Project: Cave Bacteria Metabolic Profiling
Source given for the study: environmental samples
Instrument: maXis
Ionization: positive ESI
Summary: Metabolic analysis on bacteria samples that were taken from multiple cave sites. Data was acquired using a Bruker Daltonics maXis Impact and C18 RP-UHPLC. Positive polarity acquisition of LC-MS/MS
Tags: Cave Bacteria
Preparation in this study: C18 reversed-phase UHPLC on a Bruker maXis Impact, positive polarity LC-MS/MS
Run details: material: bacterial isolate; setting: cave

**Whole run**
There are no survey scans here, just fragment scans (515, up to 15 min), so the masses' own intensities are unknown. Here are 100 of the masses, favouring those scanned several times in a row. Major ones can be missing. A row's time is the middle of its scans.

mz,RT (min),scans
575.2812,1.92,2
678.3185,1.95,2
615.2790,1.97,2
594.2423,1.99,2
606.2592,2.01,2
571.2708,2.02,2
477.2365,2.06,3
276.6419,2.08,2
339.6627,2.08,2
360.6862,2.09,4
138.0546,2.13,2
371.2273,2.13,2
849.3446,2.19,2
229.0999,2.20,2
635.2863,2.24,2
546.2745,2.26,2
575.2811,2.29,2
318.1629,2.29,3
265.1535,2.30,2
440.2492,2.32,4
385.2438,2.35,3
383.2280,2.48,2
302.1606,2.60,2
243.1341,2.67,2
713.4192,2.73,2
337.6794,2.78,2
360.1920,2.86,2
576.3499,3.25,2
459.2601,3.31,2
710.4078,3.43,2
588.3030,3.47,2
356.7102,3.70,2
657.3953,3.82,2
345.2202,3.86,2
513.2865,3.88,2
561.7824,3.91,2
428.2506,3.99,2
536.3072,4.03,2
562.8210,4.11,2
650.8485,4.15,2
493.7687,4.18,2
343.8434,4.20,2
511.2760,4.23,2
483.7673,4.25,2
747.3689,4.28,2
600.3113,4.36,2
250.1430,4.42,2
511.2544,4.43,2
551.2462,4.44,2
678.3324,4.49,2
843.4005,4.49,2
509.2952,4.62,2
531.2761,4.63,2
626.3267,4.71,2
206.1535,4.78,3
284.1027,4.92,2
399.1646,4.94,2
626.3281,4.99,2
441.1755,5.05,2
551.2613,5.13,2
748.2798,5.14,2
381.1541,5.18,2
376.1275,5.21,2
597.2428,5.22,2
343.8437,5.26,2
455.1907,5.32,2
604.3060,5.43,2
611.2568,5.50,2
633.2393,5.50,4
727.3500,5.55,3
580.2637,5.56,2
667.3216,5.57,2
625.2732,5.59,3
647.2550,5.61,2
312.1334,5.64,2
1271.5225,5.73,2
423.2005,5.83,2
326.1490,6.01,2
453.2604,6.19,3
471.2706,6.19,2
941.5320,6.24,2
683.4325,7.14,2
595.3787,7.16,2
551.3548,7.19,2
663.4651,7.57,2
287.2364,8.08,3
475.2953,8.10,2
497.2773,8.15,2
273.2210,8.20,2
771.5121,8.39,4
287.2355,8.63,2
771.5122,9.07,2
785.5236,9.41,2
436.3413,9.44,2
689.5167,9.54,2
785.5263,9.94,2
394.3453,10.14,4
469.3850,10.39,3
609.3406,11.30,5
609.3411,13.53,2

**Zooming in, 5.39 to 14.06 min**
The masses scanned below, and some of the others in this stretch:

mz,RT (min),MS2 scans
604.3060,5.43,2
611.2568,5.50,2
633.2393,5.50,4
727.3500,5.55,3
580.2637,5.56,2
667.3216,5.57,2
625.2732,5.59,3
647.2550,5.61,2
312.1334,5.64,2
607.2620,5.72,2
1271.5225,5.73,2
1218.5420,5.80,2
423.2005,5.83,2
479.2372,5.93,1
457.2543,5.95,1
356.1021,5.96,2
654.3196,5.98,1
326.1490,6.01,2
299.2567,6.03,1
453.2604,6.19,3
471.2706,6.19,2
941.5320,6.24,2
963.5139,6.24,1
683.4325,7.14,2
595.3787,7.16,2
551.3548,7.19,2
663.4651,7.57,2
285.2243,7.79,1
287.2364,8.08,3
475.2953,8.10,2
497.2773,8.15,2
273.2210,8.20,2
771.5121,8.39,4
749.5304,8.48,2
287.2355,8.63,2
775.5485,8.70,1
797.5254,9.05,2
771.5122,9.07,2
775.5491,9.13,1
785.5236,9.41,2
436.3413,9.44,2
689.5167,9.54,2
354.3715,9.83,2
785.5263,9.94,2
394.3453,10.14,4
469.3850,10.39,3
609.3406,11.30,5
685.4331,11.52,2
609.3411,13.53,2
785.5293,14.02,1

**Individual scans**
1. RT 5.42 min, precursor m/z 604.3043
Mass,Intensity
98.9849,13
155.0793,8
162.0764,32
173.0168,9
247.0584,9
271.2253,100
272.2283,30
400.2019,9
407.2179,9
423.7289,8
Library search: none. No formula scored well.

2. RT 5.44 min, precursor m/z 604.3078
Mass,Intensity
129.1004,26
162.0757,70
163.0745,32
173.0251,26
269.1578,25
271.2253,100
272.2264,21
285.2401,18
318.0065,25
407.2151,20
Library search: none. No formula scored well.

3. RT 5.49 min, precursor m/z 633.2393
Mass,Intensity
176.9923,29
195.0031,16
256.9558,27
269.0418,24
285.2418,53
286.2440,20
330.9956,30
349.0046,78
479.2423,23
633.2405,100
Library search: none. No formula scored well.

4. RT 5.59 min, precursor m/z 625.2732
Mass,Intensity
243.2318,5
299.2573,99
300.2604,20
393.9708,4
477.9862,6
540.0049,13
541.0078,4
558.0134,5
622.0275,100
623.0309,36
Ion C24H51O14P2+, likely [M+H]+ of C24H50O14P2; structure open. Some main peaks are unassigned, so the spectrum may be mixed.

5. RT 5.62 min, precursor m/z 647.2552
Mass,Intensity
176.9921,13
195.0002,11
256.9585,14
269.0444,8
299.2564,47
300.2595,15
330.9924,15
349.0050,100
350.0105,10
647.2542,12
Comes out with scan 4, and the two masses fit one molecule, C24H50O14P2, as [M+H]+ there and [M+Na]+ here. So this ion is probably C24H50NaO14P2+.

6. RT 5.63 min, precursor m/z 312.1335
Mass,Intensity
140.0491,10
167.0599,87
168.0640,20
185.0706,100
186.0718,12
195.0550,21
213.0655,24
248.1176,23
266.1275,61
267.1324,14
[M+H]+ of C17H17N3O3; best candidate, uncertain: CC(C)C(NC(=O)c1cc2c(cn1)[nH]c1ccccc12)C(=O)O. Estimated probability 0.58.
Candidates for C17H17N3O3 [M+H]+, with the chance of each:
  58% CC(C)C(NC(=O)c1cc2c(cn1)[nH]c1ccccc12)C(=O)O
  5% CC(C)C(NC(=O)c1nccc2c1[nH]c1ccccc12)C(=O)O (in silico)
  37% something else
Assigned peaks:
  266.1275: C16H16N3O+ loss of CH2O2
  248.1176: C16H14N3+ loss of CH2O2 + H2O
  213.0655: C12H9N2O2+ loss of C5H9NO
  195.0550: C12H7N2O+
  185.0706: C11H9N2O+
  167.0599: C11H7N2+
  140.0491: C10H6N+

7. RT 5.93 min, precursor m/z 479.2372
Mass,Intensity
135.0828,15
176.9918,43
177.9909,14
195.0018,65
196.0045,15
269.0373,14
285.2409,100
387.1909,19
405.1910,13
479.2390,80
Tentatively the lipid LPG 14:0 (C20H41O9P, [M+Na]+). This ion alone may not settle the call. Estimated probability 0.63.
Assigned peaks:
  479.2390: C20H41NaO9P+ precursor
  285.2409: C17H33O3+
  269.0373: C6H15NaO8P+
  176.9918: C3H7NaO5P+

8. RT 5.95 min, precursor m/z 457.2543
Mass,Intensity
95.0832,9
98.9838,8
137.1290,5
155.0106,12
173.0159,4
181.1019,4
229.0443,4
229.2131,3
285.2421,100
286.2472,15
Comes out with scan 7, and the two masses fit one molecule, C20H41O9P, as [M+Na]+ there and [M+H]+ here. Tentatively the lipid LPG 14:0 (C20H41O9P, [M+H]+). Estimated probability 0.64.
Assigned peaks:
  285.2421: C17H33O3+
  155.0106: C3H8O5P+
  98.9838: H4O4P+

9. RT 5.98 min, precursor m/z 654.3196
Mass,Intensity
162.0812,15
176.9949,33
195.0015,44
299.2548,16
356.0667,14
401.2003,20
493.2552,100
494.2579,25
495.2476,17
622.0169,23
Ion C27H54NNaO13P+, likely [M+Na]+ of C27H54NO13P; structure open. This ion alone may not settle the call. Estimated probability 0.87.
Assigned peaks:
  299.2548: C18H35O3+

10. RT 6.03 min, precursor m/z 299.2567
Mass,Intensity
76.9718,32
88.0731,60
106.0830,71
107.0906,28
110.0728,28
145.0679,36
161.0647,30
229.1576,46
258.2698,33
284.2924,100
Best ion formula, uncertain: C18H35O3+. A better scan would help confirm this. Some main peaks are unassigned, so the spectrum may be mixed.

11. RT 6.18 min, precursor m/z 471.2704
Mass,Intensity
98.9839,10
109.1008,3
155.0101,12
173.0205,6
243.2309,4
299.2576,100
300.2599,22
[M+H]+ of LPG 15:0, C21H43O9P. Estimated probability 0.96.
Assigned peaks:
  299.2576: C18H35O3+
  173.0205: C3H10O6P+
  155.0101: C3H8O5P+
  98.9839: H4O4P+

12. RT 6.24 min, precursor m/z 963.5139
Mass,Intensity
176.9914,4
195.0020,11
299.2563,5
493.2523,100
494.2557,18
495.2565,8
Elutes with scan 11, and together they fit one molecule, C21H43O9P, as [M+H]+ there and [2M+Na]+ here. That would make the ion C42H86NaO18P2+.

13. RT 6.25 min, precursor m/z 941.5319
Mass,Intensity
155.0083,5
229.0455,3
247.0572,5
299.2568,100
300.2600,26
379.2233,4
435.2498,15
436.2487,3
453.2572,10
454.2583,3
Appears at about the same time as scan 11, and the two masses fit one molecule, C21H43O9P, as [M+H]+ there and [2M+H]+ here. Tentatively the lipid LPG 15:0 (C21H43O9P, [2M+H]+). This ion alone may not settle the call. Estimated probability 0.62.
Assigned peaks:
  299.2568: C18H35O3+

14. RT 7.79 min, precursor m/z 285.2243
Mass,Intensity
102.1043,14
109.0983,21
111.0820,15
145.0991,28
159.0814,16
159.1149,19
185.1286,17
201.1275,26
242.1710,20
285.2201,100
Best ion formula, uncertain: C20H29O+. A better scan would help confirm this. Some main peaks are unassigned, so the spectrum may be mixed.

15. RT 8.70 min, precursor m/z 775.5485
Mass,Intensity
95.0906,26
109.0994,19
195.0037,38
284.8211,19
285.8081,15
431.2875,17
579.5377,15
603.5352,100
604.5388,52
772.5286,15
Ion C42H80O10P+, likely [M+H]+ of C42H79O10P; structure open. Estimated probability 0.87. Class: Glycerophospholipids.
Assigned peaks:
  603.5352: C39H71O4+
  579.5377: C37H71O4+
  431.2875: C23H44O5P+
  195.0037: C5H8O6P+
  109.0994: C8H13+

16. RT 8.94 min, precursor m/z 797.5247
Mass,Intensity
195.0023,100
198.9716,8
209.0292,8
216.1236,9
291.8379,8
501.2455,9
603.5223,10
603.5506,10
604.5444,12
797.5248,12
Best ion formula, uncertain: C42H79NaO10P+.
Assigned peaks:
  797.5248: C42H79NaO10P+ precursor
  195.0023: C3H9NaO6P+

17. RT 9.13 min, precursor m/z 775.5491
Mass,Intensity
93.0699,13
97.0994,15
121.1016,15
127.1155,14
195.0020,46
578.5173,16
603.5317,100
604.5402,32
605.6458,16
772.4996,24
Best ion formula, uncertain: C42H80O10P+.

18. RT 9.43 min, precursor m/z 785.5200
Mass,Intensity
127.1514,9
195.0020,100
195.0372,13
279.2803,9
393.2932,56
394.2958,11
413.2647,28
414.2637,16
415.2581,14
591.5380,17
Best ion formula, uncertain: C41H79NaO10P+.
Assigned peaks:
  195.0020: C3H9NaO6P+

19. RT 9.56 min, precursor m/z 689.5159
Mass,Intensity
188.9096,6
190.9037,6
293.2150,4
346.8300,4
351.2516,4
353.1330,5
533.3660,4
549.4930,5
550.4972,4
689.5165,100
Best ion formula, uncertain: C38H74O8P+. A better scan would help confirm this.

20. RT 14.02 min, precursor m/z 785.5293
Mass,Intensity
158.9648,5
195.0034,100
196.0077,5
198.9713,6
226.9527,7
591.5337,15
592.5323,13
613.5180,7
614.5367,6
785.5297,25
Best ion formula, uncertain: C41H79NaO10P+.

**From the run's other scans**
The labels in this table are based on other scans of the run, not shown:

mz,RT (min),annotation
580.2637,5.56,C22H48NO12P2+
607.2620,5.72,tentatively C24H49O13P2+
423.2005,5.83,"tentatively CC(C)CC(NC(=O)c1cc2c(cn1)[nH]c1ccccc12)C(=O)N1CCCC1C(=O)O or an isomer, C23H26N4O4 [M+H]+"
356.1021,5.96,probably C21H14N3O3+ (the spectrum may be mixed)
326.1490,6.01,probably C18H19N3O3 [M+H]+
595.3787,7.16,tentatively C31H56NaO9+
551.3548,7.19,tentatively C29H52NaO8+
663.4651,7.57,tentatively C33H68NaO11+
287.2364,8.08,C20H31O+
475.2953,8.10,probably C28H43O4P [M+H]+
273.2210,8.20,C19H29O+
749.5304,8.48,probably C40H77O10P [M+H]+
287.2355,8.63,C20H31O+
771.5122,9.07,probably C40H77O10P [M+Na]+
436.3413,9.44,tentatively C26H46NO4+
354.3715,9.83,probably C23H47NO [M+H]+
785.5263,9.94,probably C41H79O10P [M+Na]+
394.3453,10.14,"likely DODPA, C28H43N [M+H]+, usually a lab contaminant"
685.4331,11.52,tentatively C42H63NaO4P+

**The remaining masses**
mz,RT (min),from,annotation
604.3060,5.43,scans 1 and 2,not assigned
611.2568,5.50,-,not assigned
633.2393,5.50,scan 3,not assigned
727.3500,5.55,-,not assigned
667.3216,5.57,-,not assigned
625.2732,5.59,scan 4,probably C24H50O14P2 [M+H]+ (the spectrum may be mixed)
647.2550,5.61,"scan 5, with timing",probably [M+Na]+ of the molecule that gives 625.2732 (C24H50O14P2)
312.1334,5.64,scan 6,"tentatively CC(C)C(NC(=O)c1cc2c(cn1)[nH]c1ccccc12)C(=O)O, C17H17N3O3 [M+H]+"
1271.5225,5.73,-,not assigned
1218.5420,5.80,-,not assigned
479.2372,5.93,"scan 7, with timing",probably [M+Na]+ of the molecule that gives 457.2543 (tentatively LPG 14:0)
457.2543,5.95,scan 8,"tentatively LPG 14:0, C20H41O9P [M+H]+"
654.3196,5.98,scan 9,probably C27H54NO13P [M+Na]+
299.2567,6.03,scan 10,tentatively C18H35O3+ (the spectrum may be mixed)
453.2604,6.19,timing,probably [M+H-H2O]+ of the molecule that gives 471.2706 (LPG 15:0)
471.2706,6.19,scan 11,"LPG 15:0, C21H43O9P [M+H]+"
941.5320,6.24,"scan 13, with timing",probably [2M+H]+ of the molecule that gives 471.2706 (LPG 15:0)
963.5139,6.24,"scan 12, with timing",probably [2M+Na]+ of the molecule that gives 471.2706 (LPG 15:0)
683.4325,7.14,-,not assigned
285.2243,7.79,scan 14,tentatively C20H29O+ (the spectrum may be mixed)
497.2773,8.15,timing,probably [M+Na]+ of the molecule that gives 475.2953 (C28H43O4P)
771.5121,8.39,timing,probably [M+Na]+ of the molecule that gives 749.5304 (C40H77O10P)
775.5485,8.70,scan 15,probably C42H79O10P [M+H]+
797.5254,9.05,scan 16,tentatively C42H79NaO10P+
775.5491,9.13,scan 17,tentatively C42H80O10P+
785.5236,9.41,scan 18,tentatively C41H79NaO10P+
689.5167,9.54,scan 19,tentatively C38H74O8P+
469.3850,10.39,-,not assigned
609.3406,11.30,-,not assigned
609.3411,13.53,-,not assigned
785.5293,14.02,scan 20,tentatively C41H79NaO10P+

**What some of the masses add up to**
- At 5.59 min, 2 masses probably come from one molecule, C24H50O14P2: 625.2732 [M+H]+ and 647.2550 [M+Na]+.
- At 5.95 min, 2 masses probably come from one molecule, tentatively LPG 14:0 (C20H41O9P): 457.2543 [M+H]+ and 479.2372 [M+Na]+.
- At 6.19 min, 4 masses probably come from one molecule, LPG 15:0 (C21H43O9P): 471.2706 [M+H]+, 453.2604 [M+H-H2O]+, 941.5320 [2M+H]+ and 963.5139 [2M+Na]+.
- At 8.10 min, 2 masses probably come from one molecule, C28H43O4P: 475.2953 [M+H]+ and 497.2773 [M+Na]+.
- At 8.48 min, 2 masses probably come from one molecule, C40H77O10P: 749.5304 [M+H]+ and 771.5121 [M+Na]+.